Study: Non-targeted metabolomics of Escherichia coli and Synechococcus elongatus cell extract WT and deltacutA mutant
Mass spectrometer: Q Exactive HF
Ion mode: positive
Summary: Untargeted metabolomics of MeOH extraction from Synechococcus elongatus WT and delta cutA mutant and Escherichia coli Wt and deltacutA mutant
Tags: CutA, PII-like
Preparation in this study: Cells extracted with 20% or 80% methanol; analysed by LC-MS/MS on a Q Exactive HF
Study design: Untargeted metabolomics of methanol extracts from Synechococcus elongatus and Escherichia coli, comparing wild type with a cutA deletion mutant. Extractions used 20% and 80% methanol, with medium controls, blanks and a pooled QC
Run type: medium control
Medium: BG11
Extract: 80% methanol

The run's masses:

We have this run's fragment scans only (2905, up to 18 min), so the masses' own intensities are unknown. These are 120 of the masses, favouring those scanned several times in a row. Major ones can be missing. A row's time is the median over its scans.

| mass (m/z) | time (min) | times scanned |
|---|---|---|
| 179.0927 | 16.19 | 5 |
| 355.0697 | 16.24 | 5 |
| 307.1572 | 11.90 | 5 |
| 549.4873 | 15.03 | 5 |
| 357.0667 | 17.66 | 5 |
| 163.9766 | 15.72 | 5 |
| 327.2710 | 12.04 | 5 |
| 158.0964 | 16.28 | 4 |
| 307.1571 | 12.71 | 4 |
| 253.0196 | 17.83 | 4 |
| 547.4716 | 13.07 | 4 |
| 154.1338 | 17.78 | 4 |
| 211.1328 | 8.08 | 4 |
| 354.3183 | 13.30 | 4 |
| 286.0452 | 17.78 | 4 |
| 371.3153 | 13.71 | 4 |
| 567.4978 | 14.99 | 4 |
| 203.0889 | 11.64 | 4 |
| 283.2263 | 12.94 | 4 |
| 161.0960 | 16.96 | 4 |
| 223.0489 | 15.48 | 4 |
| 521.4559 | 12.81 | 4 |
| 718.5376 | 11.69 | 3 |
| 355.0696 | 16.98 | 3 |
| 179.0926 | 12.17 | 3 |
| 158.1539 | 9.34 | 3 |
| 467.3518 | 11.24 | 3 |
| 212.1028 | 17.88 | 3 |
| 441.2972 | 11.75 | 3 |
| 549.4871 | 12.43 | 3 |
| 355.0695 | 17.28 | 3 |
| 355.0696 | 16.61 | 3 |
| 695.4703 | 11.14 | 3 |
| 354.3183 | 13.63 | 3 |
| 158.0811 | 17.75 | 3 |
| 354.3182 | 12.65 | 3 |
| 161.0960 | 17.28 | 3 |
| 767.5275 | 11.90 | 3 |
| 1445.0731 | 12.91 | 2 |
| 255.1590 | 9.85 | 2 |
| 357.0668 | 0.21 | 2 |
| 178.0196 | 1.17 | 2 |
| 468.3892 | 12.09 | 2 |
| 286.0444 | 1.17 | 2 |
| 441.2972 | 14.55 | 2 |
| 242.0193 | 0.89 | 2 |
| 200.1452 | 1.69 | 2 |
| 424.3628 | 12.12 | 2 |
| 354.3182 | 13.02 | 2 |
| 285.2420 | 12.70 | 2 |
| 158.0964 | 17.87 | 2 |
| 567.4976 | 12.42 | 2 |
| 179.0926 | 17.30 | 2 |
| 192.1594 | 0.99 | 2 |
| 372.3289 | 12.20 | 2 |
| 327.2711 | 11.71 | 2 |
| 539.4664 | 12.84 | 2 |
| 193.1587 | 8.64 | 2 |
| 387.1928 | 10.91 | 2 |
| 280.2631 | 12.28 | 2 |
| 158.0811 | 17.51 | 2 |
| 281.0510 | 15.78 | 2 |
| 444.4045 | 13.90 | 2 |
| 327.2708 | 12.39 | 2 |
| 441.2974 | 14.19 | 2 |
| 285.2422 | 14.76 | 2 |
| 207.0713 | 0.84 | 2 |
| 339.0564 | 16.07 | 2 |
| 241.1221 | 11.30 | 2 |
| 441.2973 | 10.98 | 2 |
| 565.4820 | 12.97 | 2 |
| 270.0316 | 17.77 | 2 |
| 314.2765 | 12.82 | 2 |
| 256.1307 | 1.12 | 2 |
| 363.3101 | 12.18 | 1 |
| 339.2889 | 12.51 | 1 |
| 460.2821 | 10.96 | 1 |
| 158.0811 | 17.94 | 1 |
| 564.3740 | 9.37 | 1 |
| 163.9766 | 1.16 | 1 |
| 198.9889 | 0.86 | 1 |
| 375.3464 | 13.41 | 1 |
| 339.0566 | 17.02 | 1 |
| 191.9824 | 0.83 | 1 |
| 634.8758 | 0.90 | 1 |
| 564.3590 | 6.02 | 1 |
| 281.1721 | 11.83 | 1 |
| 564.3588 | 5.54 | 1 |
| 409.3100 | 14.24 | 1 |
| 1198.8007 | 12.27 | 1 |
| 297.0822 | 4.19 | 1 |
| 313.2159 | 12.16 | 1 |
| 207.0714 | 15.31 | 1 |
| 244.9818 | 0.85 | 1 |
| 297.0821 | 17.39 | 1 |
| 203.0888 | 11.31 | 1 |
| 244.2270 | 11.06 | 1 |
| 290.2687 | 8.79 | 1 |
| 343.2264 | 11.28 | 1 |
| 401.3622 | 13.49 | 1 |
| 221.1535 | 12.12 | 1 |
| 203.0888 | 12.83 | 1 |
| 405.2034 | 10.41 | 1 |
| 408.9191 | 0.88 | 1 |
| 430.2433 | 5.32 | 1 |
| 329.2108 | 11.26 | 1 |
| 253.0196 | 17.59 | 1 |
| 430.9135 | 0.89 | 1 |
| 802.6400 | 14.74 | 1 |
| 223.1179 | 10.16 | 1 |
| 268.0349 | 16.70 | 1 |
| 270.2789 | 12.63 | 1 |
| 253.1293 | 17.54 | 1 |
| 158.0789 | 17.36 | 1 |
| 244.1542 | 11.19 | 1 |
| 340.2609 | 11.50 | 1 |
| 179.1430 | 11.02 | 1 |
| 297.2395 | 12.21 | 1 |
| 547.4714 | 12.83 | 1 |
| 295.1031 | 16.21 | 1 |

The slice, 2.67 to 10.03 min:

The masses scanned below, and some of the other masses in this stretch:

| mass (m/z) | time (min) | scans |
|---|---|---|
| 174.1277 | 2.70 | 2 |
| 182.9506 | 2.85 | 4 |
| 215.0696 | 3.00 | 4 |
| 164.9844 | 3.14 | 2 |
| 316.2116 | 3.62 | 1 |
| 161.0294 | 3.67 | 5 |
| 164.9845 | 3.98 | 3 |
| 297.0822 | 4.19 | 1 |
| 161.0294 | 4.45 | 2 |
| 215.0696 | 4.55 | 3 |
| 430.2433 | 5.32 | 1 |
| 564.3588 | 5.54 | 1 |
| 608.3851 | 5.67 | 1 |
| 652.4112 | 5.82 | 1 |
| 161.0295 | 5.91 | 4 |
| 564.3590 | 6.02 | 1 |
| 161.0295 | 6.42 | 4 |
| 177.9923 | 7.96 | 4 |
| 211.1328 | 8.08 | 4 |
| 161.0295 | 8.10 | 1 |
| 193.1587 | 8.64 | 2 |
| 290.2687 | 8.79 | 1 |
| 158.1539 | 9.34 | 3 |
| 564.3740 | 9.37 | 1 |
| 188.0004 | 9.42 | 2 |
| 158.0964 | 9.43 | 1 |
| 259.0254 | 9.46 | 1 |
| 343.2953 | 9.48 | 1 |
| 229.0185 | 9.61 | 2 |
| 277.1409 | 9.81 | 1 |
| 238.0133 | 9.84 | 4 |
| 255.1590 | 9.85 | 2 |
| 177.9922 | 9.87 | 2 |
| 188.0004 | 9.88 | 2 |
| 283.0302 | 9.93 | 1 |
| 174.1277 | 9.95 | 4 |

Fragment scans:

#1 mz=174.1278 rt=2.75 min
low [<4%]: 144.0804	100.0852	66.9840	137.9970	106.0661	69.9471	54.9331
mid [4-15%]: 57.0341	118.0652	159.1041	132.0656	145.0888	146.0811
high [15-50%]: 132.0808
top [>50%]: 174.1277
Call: [M+H]+ of C12H15N, probably 2,2,4-Trimethyl-1,2-dihydroquinoline, CC1=CC(C)(C)Nc2ccccc21.
Annotated peaks: 106.0661: C7H8N+ (loss of C5H8); 118.0652: C8H8N+ (loss of C4H8); 132.0808: C9H10N+ (loss of C3H6); 144.0804: C10H10N+ (loss of C2H6); 145.0888: C10H11N+•; 159.1041: C11H13N+•; 174.1277: C12H16N+ precursor
Chance of each structure for C12H15N [M+H]+: 2,2,4-Trimethyl-1,2-dihydroquinoline, CC1=CC(C)(C)Nc2ccccc21, p=0.81; other, p=0.19

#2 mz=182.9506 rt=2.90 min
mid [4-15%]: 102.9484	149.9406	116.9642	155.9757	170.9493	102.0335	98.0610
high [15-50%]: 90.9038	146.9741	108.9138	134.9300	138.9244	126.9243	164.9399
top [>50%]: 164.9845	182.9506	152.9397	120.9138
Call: Reads as inorganic or metal-containing ion.

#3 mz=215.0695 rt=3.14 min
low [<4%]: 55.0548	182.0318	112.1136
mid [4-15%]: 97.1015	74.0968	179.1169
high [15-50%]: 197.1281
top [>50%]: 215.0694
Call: Low-mass fragments fit 74.0968 C4H12N+, 55.0548 C4H7+.

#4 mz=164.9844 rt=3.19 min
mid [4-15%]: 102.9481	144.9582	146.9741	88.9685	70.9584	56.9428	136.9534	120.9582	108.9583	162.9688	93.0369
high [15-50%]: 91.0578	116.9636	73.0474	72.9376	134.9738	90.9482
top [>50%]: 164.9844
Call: Reads as inorganic or metal-containing ion.

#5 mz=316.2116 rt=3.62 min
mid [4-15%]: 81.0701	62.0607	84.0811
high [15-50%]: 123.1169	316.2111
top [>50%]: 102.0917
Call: Likely formula C16H29NO5 ([M+H]+, ion C16H30NO5+). Likely class: Fatty Acyls.
Annotated peaks: 62.0607: C2H8NO+; 81.0701: C6H9+; 84.0811: C5H10N+; 102.0917: C5H12NO+; 123.1169: C9H15+; 316.2111: C16H30NO5+ precursor
Chance of each structure for C16H29NO5 [M+H]+: COC(=O)CCC(=O)OCCN1C(C)(C)CC(O)CC1(C)C, p=0.11; CC1(C)CC(OC(=O)CCCC(=O)O)CC(C)(C)N1CCO (in silico), p=0.03; COC(=O)CCC(=O)OC1CC(C)(C)N(CCO)C(C)(C)C1 (in silico), p=0.03; other, p=0.83

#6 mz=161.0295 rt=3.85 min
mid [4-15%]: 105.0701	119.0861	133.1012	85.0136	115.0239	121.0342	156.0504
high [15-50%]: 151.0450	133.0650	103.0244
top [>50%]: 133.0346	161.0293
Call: Precursor loses CO to 133.0346.

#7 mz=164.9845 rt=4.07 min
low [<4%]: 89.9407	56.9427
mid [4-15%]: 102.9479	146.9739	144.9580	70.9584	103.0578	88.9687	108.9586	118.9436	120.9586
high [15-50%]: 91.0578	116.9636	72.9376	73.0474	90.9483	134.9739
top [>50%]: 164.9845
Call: Reads as inorganic or metal-containing ion.

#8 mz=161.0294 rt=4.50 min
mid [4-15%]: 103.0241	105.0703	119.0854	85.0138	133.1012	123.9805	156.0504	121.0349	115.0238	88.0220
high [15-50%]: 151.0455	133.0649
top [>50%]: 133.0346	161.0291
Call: Precursor loses CO to 133.0346.

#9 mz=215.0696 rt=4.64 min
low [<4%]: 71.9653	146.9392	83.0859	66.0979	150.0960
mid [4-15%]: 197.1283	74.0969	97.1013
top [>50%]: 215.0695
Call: Low-mass fragments fit 74.0969 C4H12N+.

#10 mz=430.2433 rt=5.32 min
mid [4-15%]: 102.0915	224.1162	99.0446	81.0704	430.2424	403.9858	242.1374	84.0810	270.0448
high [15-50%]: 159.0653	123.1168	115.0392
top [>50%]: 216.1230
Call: [M+H]+ of C21H35NO8, probably COC(=O)CCC(=O)OCCN1C(C)(C)CC(OC(=O)CCC(=O)OC)CC1(C)C. Likely class: Carboxylic acids and derivatives.
Annotated peaks: 81.0704: C6H9+; 84.0810: C5H10N+ tetrahydropyridinium (piperidine type); 99.0446: C5H7O2+; 102.0915: C5H12NO+; 115.0392: C5H7O3+ from *C(=O)CCC(=O)OC; 123.1168: C9H15+; 159.0653: C7H11O4+ from *CCOC(=O)CCC(=O)OC; 216.1230: C10H18NO4+; 430.2424: C21H36NO8+ precursor
Chance of each structure for C21H35NO8 [M+H]+: COC(=O)CCC(=O)OCCN1C(C)(C)CC(OC(=O)CCC(=O)OC)CC1(C)C, p=0.77; other, p=0.23

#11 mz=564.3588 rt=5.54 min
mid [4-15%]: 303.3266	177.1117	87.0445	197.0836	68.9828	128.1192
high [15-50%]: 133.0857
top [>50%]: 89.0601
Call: dodecaethylene glycol, OCCOCCOCCOCCOCCOCCOCCOCCOCCOCCOCCOCCO or a close isomer (C24H50O13, [M+NH4]+). Likely class: Organooxygen compounds.
Annotated peaks: 87.0445: C4H7O2+; 89.0601: C4H9O2+; 133.0857: C6H13O3+; 177.1117: C8H17O4+
Chance of each structure for C24H50O13 [M+NH4]+: dodecaethylene glycol, OCCOCCOCCOCCOCCOCCOCCOCCOCCOCCOCCOCCO, p=0.47; other, p=0.53

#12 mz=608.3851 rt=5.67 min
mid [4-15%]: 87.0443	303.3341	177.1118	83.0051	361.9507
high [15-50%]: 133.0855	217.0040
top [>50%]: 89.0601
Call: HO-PEG13-OH, OCCOCCOCCOCCOCCOCCOCCOCCOCCOCCOCCOCCOCCO; C26H54O14, [M+NH4]+. No standard was run. Likely class: Organooxygen compounds.
Annotated peaks: 87.0443: C4H7O2+; 89.0601: C4H9O2+ from *CCOCCO; 133.0855: C6H13O3+ from *CCOCCOCCO; 177.1118: C8H17O4+ from *CCOCCOCCOCCO
Chance of each structure for C26H54O14 [M+NH4]+: HO-PEG13-OH, OCCOCCOCCOCCOCCOCCOCCOCCOCCOCCOCCOCCOCCO, p=0.94; other, p=0.06

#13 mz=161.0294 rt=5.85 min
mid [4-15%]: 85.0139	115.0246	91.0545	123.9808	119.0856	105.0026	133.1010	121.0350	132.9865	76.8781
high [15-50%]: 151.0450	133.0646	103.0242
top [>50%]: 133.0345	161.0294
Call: Precursor loses CO to 133.0345.

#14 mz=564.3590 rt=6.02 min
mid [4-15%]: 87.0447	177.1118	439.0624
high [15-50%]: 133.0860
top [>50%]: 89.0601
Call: dodecaethylene glycol, OCCOCCOCCOCCOCCOCCOCCOCCOCCOCCOCCOCCO or a close isomer (C24H50O13, [M+NH4]+).
Annotated peaks: 87.0447: C4H7O2+; 89.0601: C4H9O2+; 133.0860: C6H13O3+; 177.1118: C8H17O4+
Chance of each structure for C24H50O13 [M+NH4]+: dodecaethylene glycol, OCCOCCOCCOCCOCCOCCOCCOCCOCCOCCOCCOCCO, p=0.48; other, p=0.52

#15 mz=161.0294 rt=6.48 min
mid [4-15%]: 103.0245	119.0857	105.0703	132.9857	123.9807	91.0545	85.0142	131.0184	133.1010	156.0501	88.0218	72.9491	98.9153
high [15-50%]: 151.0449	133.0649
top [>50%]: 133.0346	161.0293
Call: Precursor loses CO to 133.0346.

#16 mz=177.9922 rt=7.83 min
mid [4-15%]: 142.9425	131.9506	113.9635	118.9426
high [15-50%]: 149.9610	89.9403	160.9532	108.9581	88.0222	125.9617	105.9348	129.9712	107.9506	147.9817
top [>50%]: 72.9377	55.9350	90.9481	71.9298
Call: Reads as inorganic or metal-containing ion.

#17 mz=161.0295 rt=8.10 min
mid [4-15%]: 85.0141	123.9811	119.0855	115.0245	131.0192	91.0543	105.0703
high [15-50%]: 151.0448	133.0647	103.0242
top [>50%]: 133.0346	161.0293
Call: Precursor loses CO to 133.0346.

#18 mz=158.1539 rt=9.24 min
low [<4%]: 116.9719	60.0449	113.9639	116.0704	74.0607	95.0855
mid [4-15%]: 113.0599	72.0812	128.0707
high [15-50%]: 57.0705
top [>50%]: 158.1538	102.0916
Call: Likely formula C9H19NO ([M+H]+, ion C9H20NO+).
Annotated peaks: 57.0705: C4H9+; 60.0449: C2H6NO+ (loss of C7H14); 72.0812: C4H10N+ (loss of C5H10O); 74.0607: C3H8NO+ (loss of C6H12); 95.0855: C7H11+; 102.0916: C5H12NO+ (loss of C4H8); 158.1538: C9H20NO+ precursor
Chance of each structure for C9H19NO [M+H]+: N,N-dibutylformamide, CCCCN(C=O)CCCC, p=0.29; other, p=0.71

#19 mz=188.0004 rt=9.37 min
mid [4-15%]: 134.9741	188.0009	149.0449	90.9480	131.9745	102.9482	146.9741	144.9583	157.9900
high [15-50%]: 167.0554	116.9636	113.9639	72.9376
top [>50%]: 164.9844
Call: Reads as inorganic or metal-containing ion.

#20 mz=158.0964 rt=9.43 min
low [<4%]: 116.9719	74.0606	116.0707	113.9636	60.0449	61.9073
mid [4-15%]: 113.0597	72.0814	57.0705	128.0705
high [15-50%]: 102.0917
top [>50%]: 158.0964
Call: Ion formula probably C11H12N+. Possibly formed in the source.

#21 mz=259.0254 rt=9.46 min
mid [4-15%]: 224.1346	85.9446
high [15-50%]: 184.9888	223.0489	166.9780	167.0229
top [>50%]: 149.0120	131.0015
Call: Reads as metal adduct ion.

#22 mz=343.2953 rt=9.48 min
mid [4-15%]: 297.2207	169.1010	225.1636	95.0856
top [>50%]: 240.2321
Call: Ion formula C19H39N2O3+; adduct and structure open. Likely class: Carboxylic acids and derivatives.
Annotated peaks: 95.0856: C7H11+; 169.1010: C13H13+; 240.2321: C15H30NO+

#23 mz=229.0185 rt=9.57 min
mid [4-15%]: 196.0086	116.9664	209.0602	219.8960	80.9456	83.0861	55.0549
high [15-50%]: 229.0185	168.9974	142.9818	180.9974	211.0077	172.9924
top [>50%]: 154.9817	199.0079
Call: Precursor loses H2O to 211.0077, CH2O to 199.0079, C2H4O2 to 168.9974.

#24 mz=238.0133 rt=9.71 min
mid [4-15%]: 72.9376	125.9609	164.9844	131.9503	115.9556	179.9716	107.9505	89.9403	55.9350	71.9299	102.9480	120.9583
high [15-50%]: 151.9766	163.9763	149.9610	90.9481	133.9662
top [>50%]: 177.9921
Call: Reads as inorganic or metal-containing ion.

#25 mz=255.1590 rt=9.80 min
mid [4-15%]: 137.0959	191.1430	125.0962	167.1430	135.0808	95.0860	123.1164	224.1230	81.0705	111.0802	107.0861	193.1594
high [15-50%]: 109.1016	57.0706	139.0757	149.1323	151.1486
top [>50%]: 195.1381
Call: Likely formula C14H22O4 ([M+H]+, ion C14H23O4+).
Annotated peaks: 57.0706: C4H9+; 81.0705: C6H9+; 95.0860: C7H11+; 107.0861: C8H11+; 109.1016: C8H13+; 111.0802: C7H11O+; 123.1164: C9H15+; 125.0962: C8H13O+; 135.0808: C9H11O+; 137.0959: C9H13O+; 139.0757: C8H11O2+; 149.1323: C11H17+; 151.1486: C11H19+; 167.1430: C11H19O+ (loss of C3H4O3); 191.1430: C13H19O+ (loss of CH2O2 + H2O); 193.1594: C13H21O+ (loss of CH2O3); 195.1381: C12H19O2+ (loss of C2H4O2)

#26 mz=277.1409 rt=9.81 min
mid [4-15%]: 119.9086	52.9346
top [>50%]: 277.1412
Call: Appears at about the same time as scan 25, and together they fit one molecule, C14H22O4, as [M+H]+ there and [M+Na]+ here. So this ion is probably C14H22NaO4+.

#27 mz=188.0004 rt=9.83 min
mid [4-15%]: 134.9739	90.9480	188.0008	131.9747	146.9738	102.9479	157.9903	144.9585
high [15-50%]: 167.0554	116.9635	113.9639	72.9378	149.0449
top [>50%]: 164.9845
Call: Reads as inorganic or metal-containing ion.

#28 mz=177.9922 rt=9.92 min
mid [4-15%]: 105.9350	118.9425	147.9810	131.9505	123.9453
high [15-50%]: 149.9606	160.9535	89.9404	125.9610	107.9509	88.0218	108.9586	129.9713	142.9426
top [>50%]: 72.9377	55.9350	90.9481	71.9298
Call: Reads as inorganic or metal-containing ion.

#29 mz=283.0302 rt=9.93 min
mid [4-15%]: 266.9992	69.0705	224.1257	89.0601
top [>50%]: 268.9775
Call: Reads as inorganic or metal-containing ion. This scan alone may not settle the call.

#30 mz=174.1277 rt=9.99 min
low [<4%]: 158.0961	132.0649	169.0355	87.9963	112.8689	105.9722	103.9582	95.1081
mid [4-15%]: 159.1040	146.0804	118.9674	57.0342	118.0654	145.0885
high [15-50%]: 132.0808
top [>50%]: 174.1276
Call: [M+H]+ of C12H15N, probably 2,2,4-Trimethyl-1,2-dihydroquinoline, CC1=CC(C)(C)Nc2ccccc21.
Annotated peaks: 118.0654: C8H8N+ (loss of C4H8); 132.0808: C9H10N+ (loss of C3H6); 145.0885: C10H11N+•; 158.0961: C11H12N+ (loss of CH4); 159.1040: C11H13N+•; 174.1276: C12H16N+ precursor
Chance of each structure for C12H15N [M+H]+: 2,2,4-Trimethyl-1,2-dihydroquinoline, CC1=CC(C)(C)Nc2ccccc21, p=0.79; other, p=0.21

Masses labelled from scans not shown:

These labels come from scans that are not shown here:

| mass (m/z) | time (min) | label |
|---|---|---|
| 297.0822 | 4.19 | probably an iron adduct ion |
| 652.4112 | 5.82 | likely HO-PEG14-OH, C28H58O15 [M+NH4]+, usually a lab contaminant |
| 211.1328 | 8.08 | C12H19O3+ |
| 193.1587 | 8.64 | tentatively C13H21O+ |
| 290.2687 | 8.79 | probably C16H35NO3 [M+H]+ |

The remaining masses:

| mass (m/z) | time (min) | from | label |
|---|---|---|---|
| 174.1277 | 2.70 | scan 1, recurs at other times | likely 2,2,4-Trimethyl-1,2-dihydroquinoline, C12H15N [M+H]+, usually a lab contaminant (perhaps background, or a peak's tail) |
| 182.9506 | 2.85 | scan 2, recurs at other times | probably an inorganic or metal-containing ion (perhaps background, or a peak's tail) |
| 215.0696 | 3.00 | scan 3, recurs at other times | unlabelled (perhaps background, or a peak's tail) |
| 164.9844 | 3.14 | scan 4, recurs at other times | probably an inorganic or metal-containing ion (perhaps background, or a peak's tail) |
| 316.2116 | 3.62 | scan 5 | probably C16H29NO5 [M+H]+ |
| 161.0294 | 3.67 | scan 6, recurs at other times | unlabelled (perhaps background, or a peak's tail) |
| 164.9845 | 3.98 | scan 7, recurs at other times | probably an inorganic or metal-containing ion (perhaps background, or a peak's tail) |
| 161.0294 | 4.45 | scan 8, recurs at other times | unlabelled (perhaps background, or a peak's tail) |
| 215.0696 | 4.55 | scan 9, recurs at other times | unlabelled (perhaps background, or a peak's tail) |
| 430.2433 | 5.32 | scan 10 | likely COC(=O)CCC(=O)OCCN1C(C)(C)CC(OC(=O)CCC(=O)OC)CC1(C)C, C21H35NO8 [M+H]+, usually a lab contaminant |
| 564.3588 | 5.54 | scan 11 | dodecaethylene glycol or an isomer, C24H50O13 [M+NH4]+, usually a lab contaminant |
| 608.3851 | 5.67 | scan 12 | HO-PEG13-OH, C26H54O14 [M+NH4]+, usually a lab contaminant |
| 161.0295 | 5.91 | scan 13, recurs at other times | unlabelled (perhaps background, or a peak's tail) |
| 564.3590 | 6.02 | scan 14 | dodecaethylene glycol or an isomer, C24H50O13 [M+NH4]+, usually a lab contaminant |
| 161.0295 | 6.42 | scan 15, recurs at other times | unlabelled (perhaps background, or a peak's tail) |
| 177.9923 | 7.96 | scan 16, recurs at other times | probably an inorganic or metal-containing ion (perhaps background, or a peak's tail) |
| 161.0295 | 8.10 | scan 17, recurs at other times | unlabelled (perhaps background, or a peak's tail) |
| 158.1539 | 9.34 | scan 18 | probably C9H19NO [M+H]+ |
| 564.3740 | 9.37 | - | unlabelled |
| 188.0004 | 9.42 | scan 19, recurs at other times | probably an inorganic or metal-containing ion (perhaps background, or a peak's tail) |
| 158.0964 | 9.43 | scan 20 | tentatively C11H12N+ |
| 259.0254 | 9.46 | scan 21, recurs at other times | probably a metal adduct ion (perhaps background, or a peak's tail) |
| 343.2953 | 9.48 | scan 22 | C19H39N2O3+ |
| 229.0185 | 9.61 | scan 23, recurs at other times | unlabelled (perhaps background, or a peak's tail) |
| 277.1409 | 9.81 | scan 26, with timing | probably [M+Na]+ of the molecule that gives 255.1590 (C14H22O4) |
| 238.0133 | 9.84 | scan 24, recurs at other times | probably an inorganic or metal-containing ion (perhaps background, or a peak's tail) |
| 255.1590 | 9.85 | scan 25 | probably C14H22O4 [M+H]+ |
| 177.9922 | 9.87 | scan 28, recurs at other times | probably an inorganic or metal-containing ion (perhaps background, or a peak's tail) |
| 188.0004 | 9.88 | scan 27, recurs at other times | probably an inorganic or metal-containing ion (perhaps background, or a peak's tail) |
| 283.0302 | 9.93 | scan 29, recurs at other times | probably an inorganic or metal-containing ion (perhaps background, or a peak's tail) |
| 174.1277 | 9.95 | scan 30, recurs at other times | likely 2,2,4-Trimethyl-1,2-dihydroquinoline, C12H15N [M+H]+, usually a lab contaminant (perhaps background, or a peak's tail) |

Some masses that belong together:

- At 9.85 min, 2 masses probably come from one molecule, C14H22O4: 255.1590 [M+H]+ and 277.1409 [M+Na]+.